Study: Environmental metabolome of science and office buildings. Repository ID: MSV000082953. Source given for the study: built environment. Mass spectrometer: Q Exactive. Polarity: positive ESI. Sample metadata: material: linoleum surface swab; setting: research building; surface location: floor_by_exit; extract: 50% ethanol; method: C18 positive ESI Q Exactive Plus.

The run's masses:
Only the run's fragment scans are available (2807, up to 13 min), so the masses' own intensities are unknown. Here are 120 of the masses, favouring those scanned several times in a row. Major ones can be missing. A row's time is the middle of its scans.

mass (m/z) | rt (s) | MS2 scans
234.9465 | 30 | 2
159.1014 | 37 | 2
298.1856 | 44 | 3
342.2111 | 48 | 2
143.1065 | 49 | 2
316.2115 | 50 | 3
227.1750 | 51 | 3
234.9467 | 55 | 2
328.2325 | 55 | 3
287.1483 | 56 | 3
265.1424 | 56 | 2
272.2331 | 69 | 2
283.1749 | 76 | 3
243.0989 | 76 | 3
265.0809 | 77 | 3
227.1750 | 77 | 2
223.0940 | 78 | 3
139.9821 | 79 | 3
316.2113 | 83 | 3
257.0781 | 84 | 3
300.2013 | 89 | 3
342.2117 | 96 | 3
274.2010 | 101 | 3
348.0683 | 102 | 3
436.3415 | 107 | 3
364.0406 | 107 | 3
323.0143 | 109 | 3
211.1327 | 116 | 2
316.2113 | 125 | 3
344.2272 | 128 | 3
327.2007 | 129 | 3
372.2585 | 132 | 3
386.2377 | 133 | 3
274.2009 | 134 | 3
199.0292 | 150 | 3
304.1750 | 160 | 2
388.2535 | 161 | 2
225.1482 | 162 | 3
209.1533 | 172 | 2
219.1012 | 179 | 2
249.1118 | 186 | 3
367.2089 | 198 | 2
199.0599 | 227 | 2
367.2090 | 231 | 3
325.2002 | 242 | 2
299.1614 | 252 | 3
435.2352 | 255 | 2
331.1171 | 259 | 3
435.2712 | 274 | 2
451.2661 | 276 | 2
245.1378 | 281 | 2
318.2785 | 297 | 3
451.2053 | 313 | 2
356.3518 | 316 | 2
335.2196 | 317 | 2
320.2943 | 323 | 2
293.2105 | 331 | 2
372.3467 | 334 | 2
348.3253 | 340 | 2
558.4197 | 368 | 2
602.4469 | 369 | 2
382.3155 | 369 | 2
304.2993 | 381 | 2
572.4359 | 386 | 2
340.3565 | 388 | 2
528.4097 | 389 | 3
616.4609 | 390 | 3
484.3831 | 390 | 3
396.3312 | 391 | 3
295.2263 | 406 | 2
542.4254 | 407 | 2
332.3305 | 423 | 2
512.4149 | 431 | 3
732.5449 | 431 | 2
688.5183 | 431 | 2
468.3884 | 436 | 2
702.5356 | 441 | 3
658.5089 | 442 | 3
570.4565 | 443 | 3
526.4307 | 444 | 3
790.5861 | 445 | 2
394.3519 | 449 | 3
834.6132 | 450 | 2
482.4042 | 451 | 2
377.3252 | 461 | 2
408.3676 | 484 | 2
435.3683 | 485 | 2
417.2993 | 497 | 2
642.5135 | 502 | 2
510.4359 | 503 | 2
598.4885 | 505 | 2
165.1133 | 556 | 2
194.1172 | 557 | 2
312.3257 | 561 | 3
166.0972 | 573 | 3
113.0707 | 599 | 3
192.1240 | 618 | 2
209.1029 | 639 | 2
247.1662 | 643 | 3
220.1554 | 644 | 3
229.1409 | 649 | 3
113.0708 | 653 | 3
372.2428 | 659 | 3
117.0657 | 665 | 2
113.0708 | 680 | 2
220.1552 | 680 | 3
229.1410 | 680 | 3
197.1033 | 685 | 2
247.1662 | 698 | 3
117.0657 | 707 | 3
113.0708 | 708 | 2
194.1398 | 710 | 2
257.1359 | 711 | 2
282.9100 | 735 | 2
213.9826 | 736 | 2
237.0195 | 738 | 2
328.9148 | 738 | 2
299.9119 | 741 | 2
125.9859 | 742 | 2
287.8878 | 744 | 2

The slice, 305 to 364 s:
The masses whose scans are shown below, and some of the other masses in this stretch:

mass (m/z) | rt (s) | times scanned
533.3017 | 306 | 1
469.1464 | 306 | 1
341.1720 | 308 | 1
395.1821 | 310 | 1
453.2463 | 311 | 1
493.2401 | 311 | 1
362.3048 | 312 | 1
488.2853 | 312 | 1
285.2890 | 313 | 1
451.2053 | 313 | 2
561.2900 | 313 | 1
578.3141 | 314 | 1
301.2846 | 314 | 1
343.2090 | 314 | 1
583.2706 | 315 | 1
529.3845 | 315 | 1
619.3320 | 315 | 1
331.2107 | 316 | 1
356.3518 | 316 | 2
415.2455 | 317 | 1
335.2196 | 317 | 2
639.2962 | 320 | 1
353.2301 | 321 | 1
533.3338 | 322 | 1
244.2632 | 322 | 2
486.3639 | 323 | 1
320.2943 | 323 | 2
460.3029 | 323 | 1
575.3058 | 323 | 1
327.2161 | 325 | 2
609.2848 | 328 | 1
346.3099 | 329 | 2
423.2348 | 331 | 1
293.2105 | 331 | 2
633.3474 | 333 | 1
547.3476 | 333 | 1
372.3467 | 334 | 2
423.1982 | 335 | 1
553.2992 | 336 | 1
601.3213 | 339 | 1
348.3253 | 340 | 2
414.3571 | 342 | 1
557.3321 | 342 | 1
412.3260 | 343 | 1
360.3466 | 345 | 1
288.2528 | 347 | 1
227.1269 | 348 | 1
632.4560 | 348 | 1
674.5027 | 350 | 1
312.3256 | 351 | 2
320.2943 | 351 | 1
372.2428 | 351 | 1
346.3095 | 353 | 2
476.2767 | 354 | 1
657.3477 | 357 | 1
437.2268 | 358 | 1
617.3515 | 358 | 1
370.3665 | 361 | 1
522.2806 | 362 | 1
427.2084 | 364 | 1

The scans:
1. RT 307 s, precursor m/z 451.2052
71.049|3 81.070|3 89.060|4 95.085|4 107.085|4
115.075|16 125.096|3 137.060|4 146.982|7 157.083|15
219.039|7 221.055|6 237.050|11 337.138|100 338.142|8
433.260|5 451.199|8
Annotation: Ion formula probably C18H37NaO9P+. A better scan would help confirm this. Confidence 0.60.
Peaks: 95.085 = C7H11+; 115.075 = C6H11O2+; 137.060 = C8H9O2+; 146.982 = C2H5NaO4P+; 157.083 = C6H14NaO3+; 219.039 = C6H13NaO5P+; 221.055 = C6H15NaO5P+; 237.050 = C6H15NaO6P+; 337.138 = C12H27NaO7P+

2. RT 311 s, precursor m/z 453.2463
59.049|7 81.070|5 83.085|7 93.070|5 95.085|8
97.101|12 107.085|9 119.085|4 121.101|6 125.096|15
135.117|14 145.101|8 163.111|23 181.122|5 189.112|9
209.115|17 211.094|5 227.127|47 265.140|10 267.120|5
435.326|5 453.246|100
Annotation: Ion formula probably C24H37O8+. This ion alone may not settle the call. Confidence 0.66.
Peaks: 59.049 = C3H7O+; 81.070 = C6H9+; 83.085 = C6H11+; 93.070 = C7H9+; 95.085 = C7H11+; 97.101 = C7H13+; 107.085 = C8H11+; 119.085 = C9H11+; 121.101 = C9H13+; 125.096 = C8H13O+; 135.117 = C10H15+; 145.101 = C11H13+; 163.111 = C11H15O+; 181.122 = C11H17O2+; 189.112 = C9H17O4+; 227.127 = C12H19O4+; 453.246 = precursor

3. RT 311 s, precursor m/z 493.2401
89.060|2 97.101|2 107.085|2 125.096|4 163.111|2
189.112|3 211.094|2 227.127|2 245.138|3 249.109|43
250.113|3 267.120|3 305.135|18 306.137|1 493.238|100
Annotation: C24H38NaO9+; most likely C24H38O9 as [M+Na]+. No structure assigned. Confidence 0.85.
Peaks: 97.101 = C7H13+; 125.096 = C8H13O+; 163.111 = C11H15O+; 189.112 = C9H17O4+; 211.094 = C9H16NaO4+; 227.127 = C12H19O4+; 245.138 = C12H21O5+; 249.109 = C12H18NaO4+; 267.120 = C12H20NaO5+; 305.135 = C15H22NaO5+; 493.238 = precursor

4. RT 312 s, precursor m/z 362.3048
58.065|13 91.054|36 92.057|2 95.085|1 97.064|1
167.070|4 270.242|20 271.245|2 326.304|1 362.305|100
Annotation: Tentatively C[N+](C)(CCCCCCCCCCCCCC(=O)O)Cc1ccccc1 or a related isomer (C23H40NO2, [M]+). Confidence 0.62. Likely class: Benzene and substituted derivatives.
Peaks: 58.065 = C3H8N+; 91.054 = C7H7+; 270.242 = C16H32NO2+ (C7H8 lost); 362.305 = precursor

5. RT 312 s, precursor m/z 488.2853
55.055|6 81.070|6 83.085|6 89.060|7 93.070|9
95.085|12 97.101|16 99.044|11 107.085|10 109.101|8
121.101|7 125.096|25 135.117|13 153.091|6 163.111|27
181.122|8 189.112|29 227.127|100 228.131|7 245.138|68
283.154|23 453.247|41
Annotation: Comes out with scan 3, and together they fit one molecule, C24H38O9, as [M+Na]+ there and [M+NH4]+ here. That would make the ion C24H42NO9+.
Peaks: 55.055 = C4H7+; 81.070 = C6H9+; 83.085 = C6H11+; 89.060 = C4H9O2+; 93.070 = C7H9+; 95.085 = C7H11+; 97.101 = C7H13+; 99.044 = C5H7O2+; 107.085 = C8H11+; 109.101 = C8H13+; 121.101 = C9H13+; 125.096 = C8H13O+; 135.117 = C10H15+; 153.091 = C9H13O2+; 163.111 = C11H15O+; 181.122 = C11H17O2+; 189.112 = C9H17O4+; 227.127 = C12H19O4+; 245.138 = C12H21O5+; 283.154 = C15H23O5+; 453.247 = C24H37O8+ (H2O + NH3 lost)

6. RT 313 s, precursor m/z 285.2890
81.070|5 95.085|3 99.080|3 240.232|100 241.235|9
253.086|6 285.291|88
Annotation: [M+H]+ of C17H36N2O; probably N-[3-(Dimethylamino)propyl]dodecanamide, CCCCCCCCCCCC(=O)NCCCN(C)C or a near isomer. Confidence 0.87. Likely class: Fatty Acyls.
Peaks: 81.070 = C6H9+; 240.232 = C15H30NO+ (C2H7N lost); 285.291 = precursor

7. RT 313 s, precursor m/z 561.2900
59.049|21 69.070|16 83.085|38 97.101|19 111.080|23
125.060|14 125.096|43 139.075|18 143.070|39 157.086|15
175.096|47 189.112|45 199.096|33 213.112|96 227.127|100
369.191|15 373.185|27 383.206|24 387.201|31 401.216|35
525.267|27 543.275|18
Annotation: Ion formula probably C27H45O12+.
Peaks: 59.049 = C3H7O+; 69.070 = C5H9+; 83.085 = C6H11+; 97.101 = C7H13+; 111.080 = C7H11O+; 125.060 = C7H9O2+; 125.096 = C8H13O+; 139.075 = C8H11O2+; 143.070 = C7H11O3+; 157.086 = C8H13O3+; 175.096 = C8H15O4+; 189.112 = C9H17O4+; 199.096 = C10H15O4+; 213.112 = C11H17O4+; 227.127 = C12H19O4+; 369.191 = C19H29O7+; 373.185 = C18H29O8+; 383.206 = C20H31O7+; 387.201 = C19H31O8+; 401.216 = C20H33O8+; 525.267 = C27H41O10+ (2 H2O lost)

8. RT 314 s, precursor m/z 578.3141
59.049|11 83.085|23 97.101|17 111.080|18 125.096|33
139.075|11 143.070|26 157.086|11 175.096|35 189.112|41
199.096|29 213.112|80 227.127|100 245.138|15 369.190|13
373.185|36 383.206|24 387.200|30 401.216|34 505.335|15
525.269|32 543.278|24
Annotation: Ion formula probably C27H48NO12+.
Peaks: 59.049 = C3H7O+; 83.085 = C6H11+; 97.101 = C7H13+; 111.080 = C7H11O+; 125.096 = C8H13O+; 139.075 = C8H11O2+; 143.070 = C7H11O3+; 157.086 = C8H13O3+; 175.096 = C8H15O4+; 189.112 = C9H17O4+; 199.096 = C10H15O4+; 213.112 = C11H17O4+; 227.127 = C12H19O4+; 245.138 = C12H21O5+; 369.190 = C19H29O7+; 373.185 = C18H29O8+; 383.206 = C20H31O7+; 387.200 = C19H31O8+; 401.216 = C20H33O8+; 525.269 = C27H41O10+ (2 H2O + NH3 lost); 543.278 = C27H43O11+ (H2O + NH3 lost)

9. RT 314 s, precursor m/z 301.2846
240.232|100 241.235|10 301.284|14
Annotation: [M+H]+ of C17H36N2O2; probably lauramidopropyl dimethylamine oxide, CCCCCCCCCCCC(=O)NCCC[N+](C)(C)[O-] or a near isomer. Confidence 0.76. Likely class: Fatty Acyls.
Peaks: 240.232 = C15H30NO+ (C2H7NO lost); 301.284 = precursor

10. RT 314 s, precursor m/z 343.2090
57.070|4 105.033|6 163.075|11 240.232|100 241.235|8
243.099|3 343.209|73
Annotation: Ion formula probably C16H32NaO6+. This ion alone may not settle the call.

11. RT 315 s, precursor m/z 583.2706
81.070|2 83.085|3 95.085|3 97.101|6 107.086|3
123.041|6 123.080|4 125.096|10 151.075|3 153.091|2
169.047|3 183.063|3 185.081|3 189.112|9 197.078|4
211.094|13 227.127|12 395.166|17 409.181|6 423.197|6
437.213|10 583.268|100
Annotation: Precursor loses C6H10O4 to 437.213. Low-mass fragments fit 153.091 C9H13O2+, 151.075 C9H11O2+, 125.096 C8H13O+, 123.080 C8H11O+, 107.086 C8H11+, 97.101 C7H13+, 95.085 C7H11+, 83.085 C6H11+, 81.070 C6H9+. Ranked ion formulas (unconfirmed): C27H44NaO12+, score 0.08.

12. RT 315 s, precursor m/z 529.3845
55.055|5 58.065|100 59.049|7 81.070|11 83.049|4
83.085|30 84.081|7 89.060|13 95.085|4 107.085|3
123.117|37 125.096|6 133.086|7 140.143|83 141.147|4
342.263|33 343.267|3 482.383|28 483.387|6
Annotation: C28H53N2O7+; most likely C28H52N2O7 as [M+H]+. No structure assigned. Confidence 0.85.
Peaks: 55.055 = C4H7+; 58.065 = C3H8N+; 59.049 = C3H7O+; 81.070 = C6H9+; 83.049 = C5H7O+; 83.085 = C6H11+; 84.081 = C5H10N+; 123.117 = C9H15+; 125.096 = C8H13O+; 140.143 = C9H18N+; 342.263 = C19H36NO4+

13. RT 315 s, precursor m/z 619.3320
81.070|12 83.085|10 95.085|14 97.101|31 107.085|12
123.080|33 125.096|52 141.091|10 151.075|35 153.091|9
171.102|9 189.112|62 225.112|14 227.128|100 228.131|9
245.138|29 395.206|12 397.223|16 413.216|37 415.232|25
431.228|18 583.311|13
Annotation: Ion formula probably C30H51O13+.
Peaks: 81.070 = C6H9+; 83.085 = C6H11+; 95.085 = C7H11+; 97.101 = C7H13+; 107.085 = C8H11+; 123.080 = C8H11O+; 125.096 = C8H13O+; 141.091 = C8H13O2+; 151.075 = C9H11O2+; 153.091 = C9H13O2+; 171.102 = C9H15O3+; 189.112 = C9H17O4+; 225.112 = C12H17O4+; 227.128 = C12H19O4+; 245.138 = C12H21O5+; 395.206 = C21H31O7+; 413.216 = C21H33O8+; 415.232 = C21H35O8+; 431.228 = C21H35O9+; 583.311 = C30H47O11+ (2 H2O lost)

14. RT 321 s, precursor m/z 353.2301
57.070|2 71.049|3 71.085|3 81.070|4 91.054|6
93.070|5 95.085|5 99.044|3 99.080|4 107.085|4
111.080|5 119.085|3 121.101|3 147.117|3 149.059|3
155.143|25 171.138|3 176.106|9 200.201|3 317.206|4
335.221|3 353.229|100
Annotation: Low-mass fragments fit 171.138 C10H19O2+, 155.143 C10H19O+, 147.117 C11H15+, 121.101 C9H13+, 119.085 C9H11+, 111.080 C7H11O+, 107.085 C8H11+, 99.080 C6H11O+, 99.044 C5H7O2+, 95.085 C7H11+, 93.070 C7H9+, 91.054 C7H7+, 81.070 C6H9+, 71.085 C5H11+, 71.049 C4H7O+, 57.070 C4H9+. Possible markers: 91.054 (benzyl or tropylium).

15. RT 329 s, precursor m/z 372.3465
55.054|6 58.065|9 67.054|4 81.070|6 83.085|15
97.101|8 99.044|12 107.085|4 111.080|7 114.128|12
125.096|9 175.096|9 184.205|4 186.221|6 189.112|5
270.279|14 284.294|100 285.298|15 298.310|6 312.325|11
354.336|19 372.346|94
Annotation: Ion formula probably C22H46NO3+. Confidence 0.79.
Peaks: 55.054 = C4H7+; 58.065 = C3H8N+; 67.054 = C5H7+; 81.070 = C6H9+; 83.085 = C6H11+; 97.101 = C7H13+; 99.044 = C5H7O2+; 107.085 = C8H11+; 111.080 = C7H11O+; 114.128 = C7H16N+; 125.096 = C8H13O+; 184.205 = C12H26N+; 186.221 = C12H28N+; 270.279 = C17H36NO+; 284.294 = C18H38NO+ (C4H8O2 lost); 298.310 = C19H40NO+ (C3H6O2 lost); 312.325 = C20H42NO+ (C2H4O2 lost); 354.336 = C22H44NO2+ (H2O lost); 372.346 = precursor

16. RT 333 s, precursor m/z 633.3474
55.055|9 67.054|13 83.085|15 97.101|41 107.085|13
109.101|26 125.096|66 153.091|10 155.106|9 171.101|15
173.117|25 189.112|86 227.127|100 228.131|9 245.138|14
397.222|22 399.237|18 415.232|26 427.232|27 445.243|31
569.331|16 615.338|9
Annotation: Ion formula probably C31H53O13+. This ion alone may not settle the call. Confidence 0.86.
Peaks: 55.055 = C4H7+; 67.054 = C5H7+; 83.085 = C6H11+; 97.101 = C7H13+; 107.085 = C8H11+; 109.101 = C8H13+; 125.096 = C8H13O+; 153.091 = C9H13O2+; 155.106 = C9H15O2+; 171.101 = C9H15O3+; 173.117 = C9H17O3+; 189.112 = C9H17O4+; 227.127 = C12H19O4+; 245.138 = C12H21O5+; 397.222 = C21H33O7+; 399.237 = C21H35O7+; 415.232 = C21H35O8+; 427.232 = C22H35O8+; 445.243 = C22H37O9+; 569.331 = C30H49O10+ (CH2O2 + H2O lost); 615.338 = C31H51O12+ (H2O lost)

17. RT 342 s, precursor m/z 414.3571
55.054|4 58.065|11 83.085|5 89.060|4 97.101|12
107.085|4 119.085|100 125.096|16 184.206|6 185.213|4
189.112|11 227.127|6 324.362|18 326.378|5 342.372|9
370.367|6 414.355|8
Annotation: Ion formula probably C24H48NO4+. Confidence 0.77.
Peaks: 55.054 = C4H7+; 58.065 = C3H8N+; 83.085 = C6H11+; 97.101 = C7H13+; 107.085 = C8H11+; 119.085 = C9H11+; 125.096 = C8H13O+; 184.206 = C12H26N+; 189.112 = C9H17O4+; 227.127 = C12H19O4+; 324.362 = C22H46N+ (C2H2O4 lost); 326.378 = C22H48N+ (C2O4 lost); 342.372 = C22H48NO+ (C2O3 lost); 370.367 = C23H48NO2+ (CO2 lost); 414.355 = precursor

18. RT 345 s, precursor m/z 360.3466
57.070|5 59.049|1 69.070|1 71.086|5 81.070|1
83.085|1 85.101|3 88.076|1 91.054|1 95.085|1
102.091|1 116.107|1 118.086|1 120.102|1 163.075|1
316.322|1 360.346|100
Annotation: Ion formula probably C21H46NO3+. Confidence 0.78.
Peaks: 57.070 = C4H9+; 59.049 = C3H7O+; 69.070 = C5H9+; 71.086 = C5H11+; 81.070 = C6H9+; 83.085 = C6H11+; 85.101 = C6H13+; 88.076 = C4H10NO+; 91.054 = C7H7+; 95.085 = C7H11+; 102.091 = C5H12NO+; 116.107 = C6H14NO+; 118.086 = C5H12NO2+; 120.102 = C5H14NO2+; 360.346 = precursor

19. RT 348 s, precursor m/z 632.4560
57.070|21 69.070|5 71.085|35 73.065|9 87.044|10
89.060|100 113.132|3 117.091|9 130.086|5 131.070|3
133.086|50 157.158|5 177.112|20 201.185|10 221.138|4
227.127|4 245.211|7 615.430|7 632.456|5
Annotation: Composition C30H66NO12+; not identified further. Confidence 0.99. Likely class: Organooxygen compounds.
Peaks: 57.070 = C4H9+; 69.070 = C5H9+; 71.085 = C5H11+; 73.065 = C4H9O+; 87.044 = C4H7O2+; 89.060 = C4H9O2+; 117.091 = C6H13O2+; 133.086 = C6H13O3+; 157.158 = C10H21O+; 177.112 = C8H17O4+; 201.185 = C12H25O2+; 221.138 = C10H21O5+; 245.211 = C14H29O3+; 615.430 = C30H63O12+ (NH3 lost); 632.456 = precursor

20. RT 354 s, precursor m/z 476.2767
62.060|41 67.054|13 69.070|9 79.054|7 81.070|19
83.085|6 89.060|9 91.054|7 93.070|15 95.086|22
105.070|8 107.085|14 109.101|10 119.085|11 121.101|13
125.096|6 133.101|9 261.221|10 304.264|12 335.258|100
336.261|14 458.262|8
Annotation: LPE 18:3, C23H42NO7P, [M+H]+; lysophosphatidylethanolamine by its class-specific fragments.
Peaks: 62.060 = C2H8NO+; 67.054 = C5H7+; 69.070 = C5H9+; 79.054 = C6H7+; 81.070 = C6H9+; 83.085 = C6H11+; 89.060 = C4H9O2+; 91.054 = C7H7+; 93.070 = C7H9+; 95.086 = C7H11+; 105.070 = C8H9+; 107.085 = C8H11+; 109.101 = C8H13+; 119.085 = C9H11+; 121.101 = C9H13+; 125.096 = C8H13O+; 133.101 = C10H13+; 261.221 = C18H29O+; 304.264 = C20H34NO+; 335.258 = C21H35O3+

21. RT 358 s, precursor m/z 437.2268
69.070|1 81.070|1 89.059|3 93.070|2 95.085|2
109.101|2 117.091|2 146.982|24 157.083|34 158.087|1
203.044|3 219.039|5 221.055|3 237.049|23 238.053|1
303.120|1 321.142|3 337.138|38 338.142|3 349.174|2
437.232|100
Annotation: [M+Na]+ of C18H39O8P; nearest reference CCCCOCCOP(=O)(OCCOCCCC)OCCOCCC(C)O, or a close isomer.
Peaks: 146.982 = C2H5NaO4P+; 157.083 = C6H14NaO3+; 203.044 = C6H13NaO4P+; 219.039 = C6H13NaO5P+; 221.055 = C6H15NaO5P+; 237.049 = C6H15NaO6P+; 321.142 = C12H27NaO6P+; 337.138 = C12H27NaO7P+

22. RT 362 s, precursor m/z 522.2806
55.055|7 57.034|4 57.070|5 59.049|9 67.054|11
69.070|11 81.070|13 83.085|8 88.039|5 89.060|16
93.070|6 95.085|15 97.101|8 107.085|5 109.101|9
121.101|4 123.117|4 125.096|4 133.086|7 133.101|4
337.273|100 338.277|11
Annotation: Composition C24H45NO9P+; not identified further. Confidence 0.99. Likely class: Glycerophospholipids.
Peaks: 55.055 = C4H7+; 57.070 = C4H9+; 59.049 = C3H7O+; 67.054 = C5H7+; 69.070 = C5H9+; 81.070 = C6H9+; 83.085 = C6H11+; 88.039 = C3H6NO2+; 89.060 = C4H9O2+; 93.070 = C7H9+; 95.085 = C7H11+; 97.101 = C7H13+; 107.085 = C8H11+; 109.101 = C8H13+; 121.101 = C9H13+; 123.117 = C9H15+; 125.096 = C8H13O+; 133.086 = C6H13O3+; 133.101 = C10H13+; 337.273 = C21H37O3+

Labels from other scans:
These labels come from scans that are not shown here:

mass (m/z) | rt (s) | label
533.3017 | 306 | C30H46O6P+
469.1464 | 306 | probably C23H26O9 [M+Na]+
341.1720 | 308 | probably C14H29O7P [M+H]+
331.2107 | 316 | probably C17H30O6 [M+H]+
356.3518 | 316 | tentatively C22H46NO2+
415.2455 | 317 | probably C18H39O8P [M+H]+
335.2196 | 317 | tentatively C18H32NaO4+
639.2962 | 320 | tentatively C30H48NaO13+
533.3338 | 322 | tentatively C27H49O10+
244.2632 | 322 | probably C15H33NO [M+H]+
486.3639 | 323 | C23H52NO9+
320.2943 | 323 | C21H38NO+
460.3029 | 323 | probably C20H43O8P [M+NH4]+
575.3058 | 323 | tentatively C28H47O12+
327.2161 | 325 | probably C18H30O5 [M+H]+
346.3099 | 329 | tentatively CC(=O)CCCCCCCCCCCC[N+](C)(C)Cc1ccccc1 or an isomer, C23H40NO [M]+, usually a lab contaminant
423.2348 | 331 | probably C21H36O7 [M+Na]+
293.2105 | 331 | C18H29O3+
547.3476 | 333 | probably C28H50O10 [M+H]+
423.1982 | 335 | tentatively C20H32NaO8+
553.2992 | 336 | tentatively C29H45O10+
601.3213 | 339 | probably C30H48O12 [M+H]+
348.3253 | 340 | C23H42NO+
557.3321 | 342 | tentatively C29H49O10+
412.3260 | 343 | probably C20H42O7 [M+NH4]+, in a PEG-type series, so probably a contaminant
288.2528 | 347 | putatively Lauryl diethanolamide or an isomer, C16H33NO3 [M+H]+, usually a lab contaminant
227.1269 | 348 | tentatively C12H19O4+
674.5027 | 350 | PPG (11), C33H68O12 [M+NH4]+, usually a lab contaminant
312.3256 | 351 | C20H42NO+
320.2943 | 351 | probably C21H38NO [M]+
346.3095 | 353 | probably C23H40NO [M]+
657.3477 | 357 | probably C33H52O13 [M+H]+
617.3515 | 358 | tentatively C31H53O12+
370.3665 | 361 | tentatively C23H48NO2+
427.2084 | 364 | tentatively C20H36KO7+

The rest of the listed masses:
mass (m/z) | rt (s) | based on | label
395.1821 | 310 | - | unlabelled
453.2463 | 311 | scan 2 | tentatively C24H37O8+
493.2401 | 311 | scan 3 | probably C24H38O9 [M+Na]+
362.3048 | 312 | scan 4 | tentatively C[N+](C)(CCCCCCCCCCCCCC(=O)O)Cc1ccccc1 or an isomer, C23H40NO2 [M]+
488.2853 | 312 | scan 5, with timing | probably [M+NH4]+ of the molecule that gives 493.2401 (C24H38O9)
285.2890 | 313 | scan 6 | likely N-[3-(Dimethylamino)propyl]dodecanamide or an isomer, C17H36N2O [M+H]+, usually a lab contaminant
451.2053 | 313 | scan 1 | tentatively C18H37NaO9P+
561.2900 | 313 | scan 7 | tentatively C27H45O12+
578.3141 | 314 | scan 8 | tentatively C27H48NO12+
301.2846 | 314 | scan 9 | likely lauramidopropyl dimethylamine oxide or an isomer, C17H36N2O2 [M+H]+, usually a lab contaminant
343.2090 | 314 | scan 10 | tentatively C16H32NaO6+
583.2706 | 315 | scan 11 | unlabelled
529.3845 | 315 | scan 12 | probably C28H52N2O7 [M+H]+
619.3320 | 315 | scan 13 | tentatively C30H51O13+
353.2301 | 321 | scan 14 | unlabelled
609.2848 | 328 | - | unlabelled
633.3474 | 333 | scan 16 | tentatively C31H53O13+
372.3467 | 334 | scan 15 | tentatively C22H46NO3+
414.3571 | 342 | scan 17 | tentatively C24H48NO4+
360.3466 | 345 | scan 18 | tentatively C21H46NO3+
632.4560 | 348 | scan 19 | C30H66NO12+, in a PEG-type series, so probably a contaminant
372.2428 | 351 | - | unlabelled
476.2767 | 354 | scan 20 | LPE 18:3, C23H42NO7P [M+H]+
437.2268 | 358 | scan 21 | tentatively CCCCOCCOP(=O)(OCCOCCCC)OCCOCCC(C)O or an isomer, C18H39O8P [M+Na]+, usually a lab contaminant
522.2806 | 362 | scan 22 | C24H45NO9P+

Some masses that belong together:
- At 311 s, 2 masses probably come from one molecule, C24H38O9: 493.2401 [M+Na]+ and 488.2853 [M+NH4]+.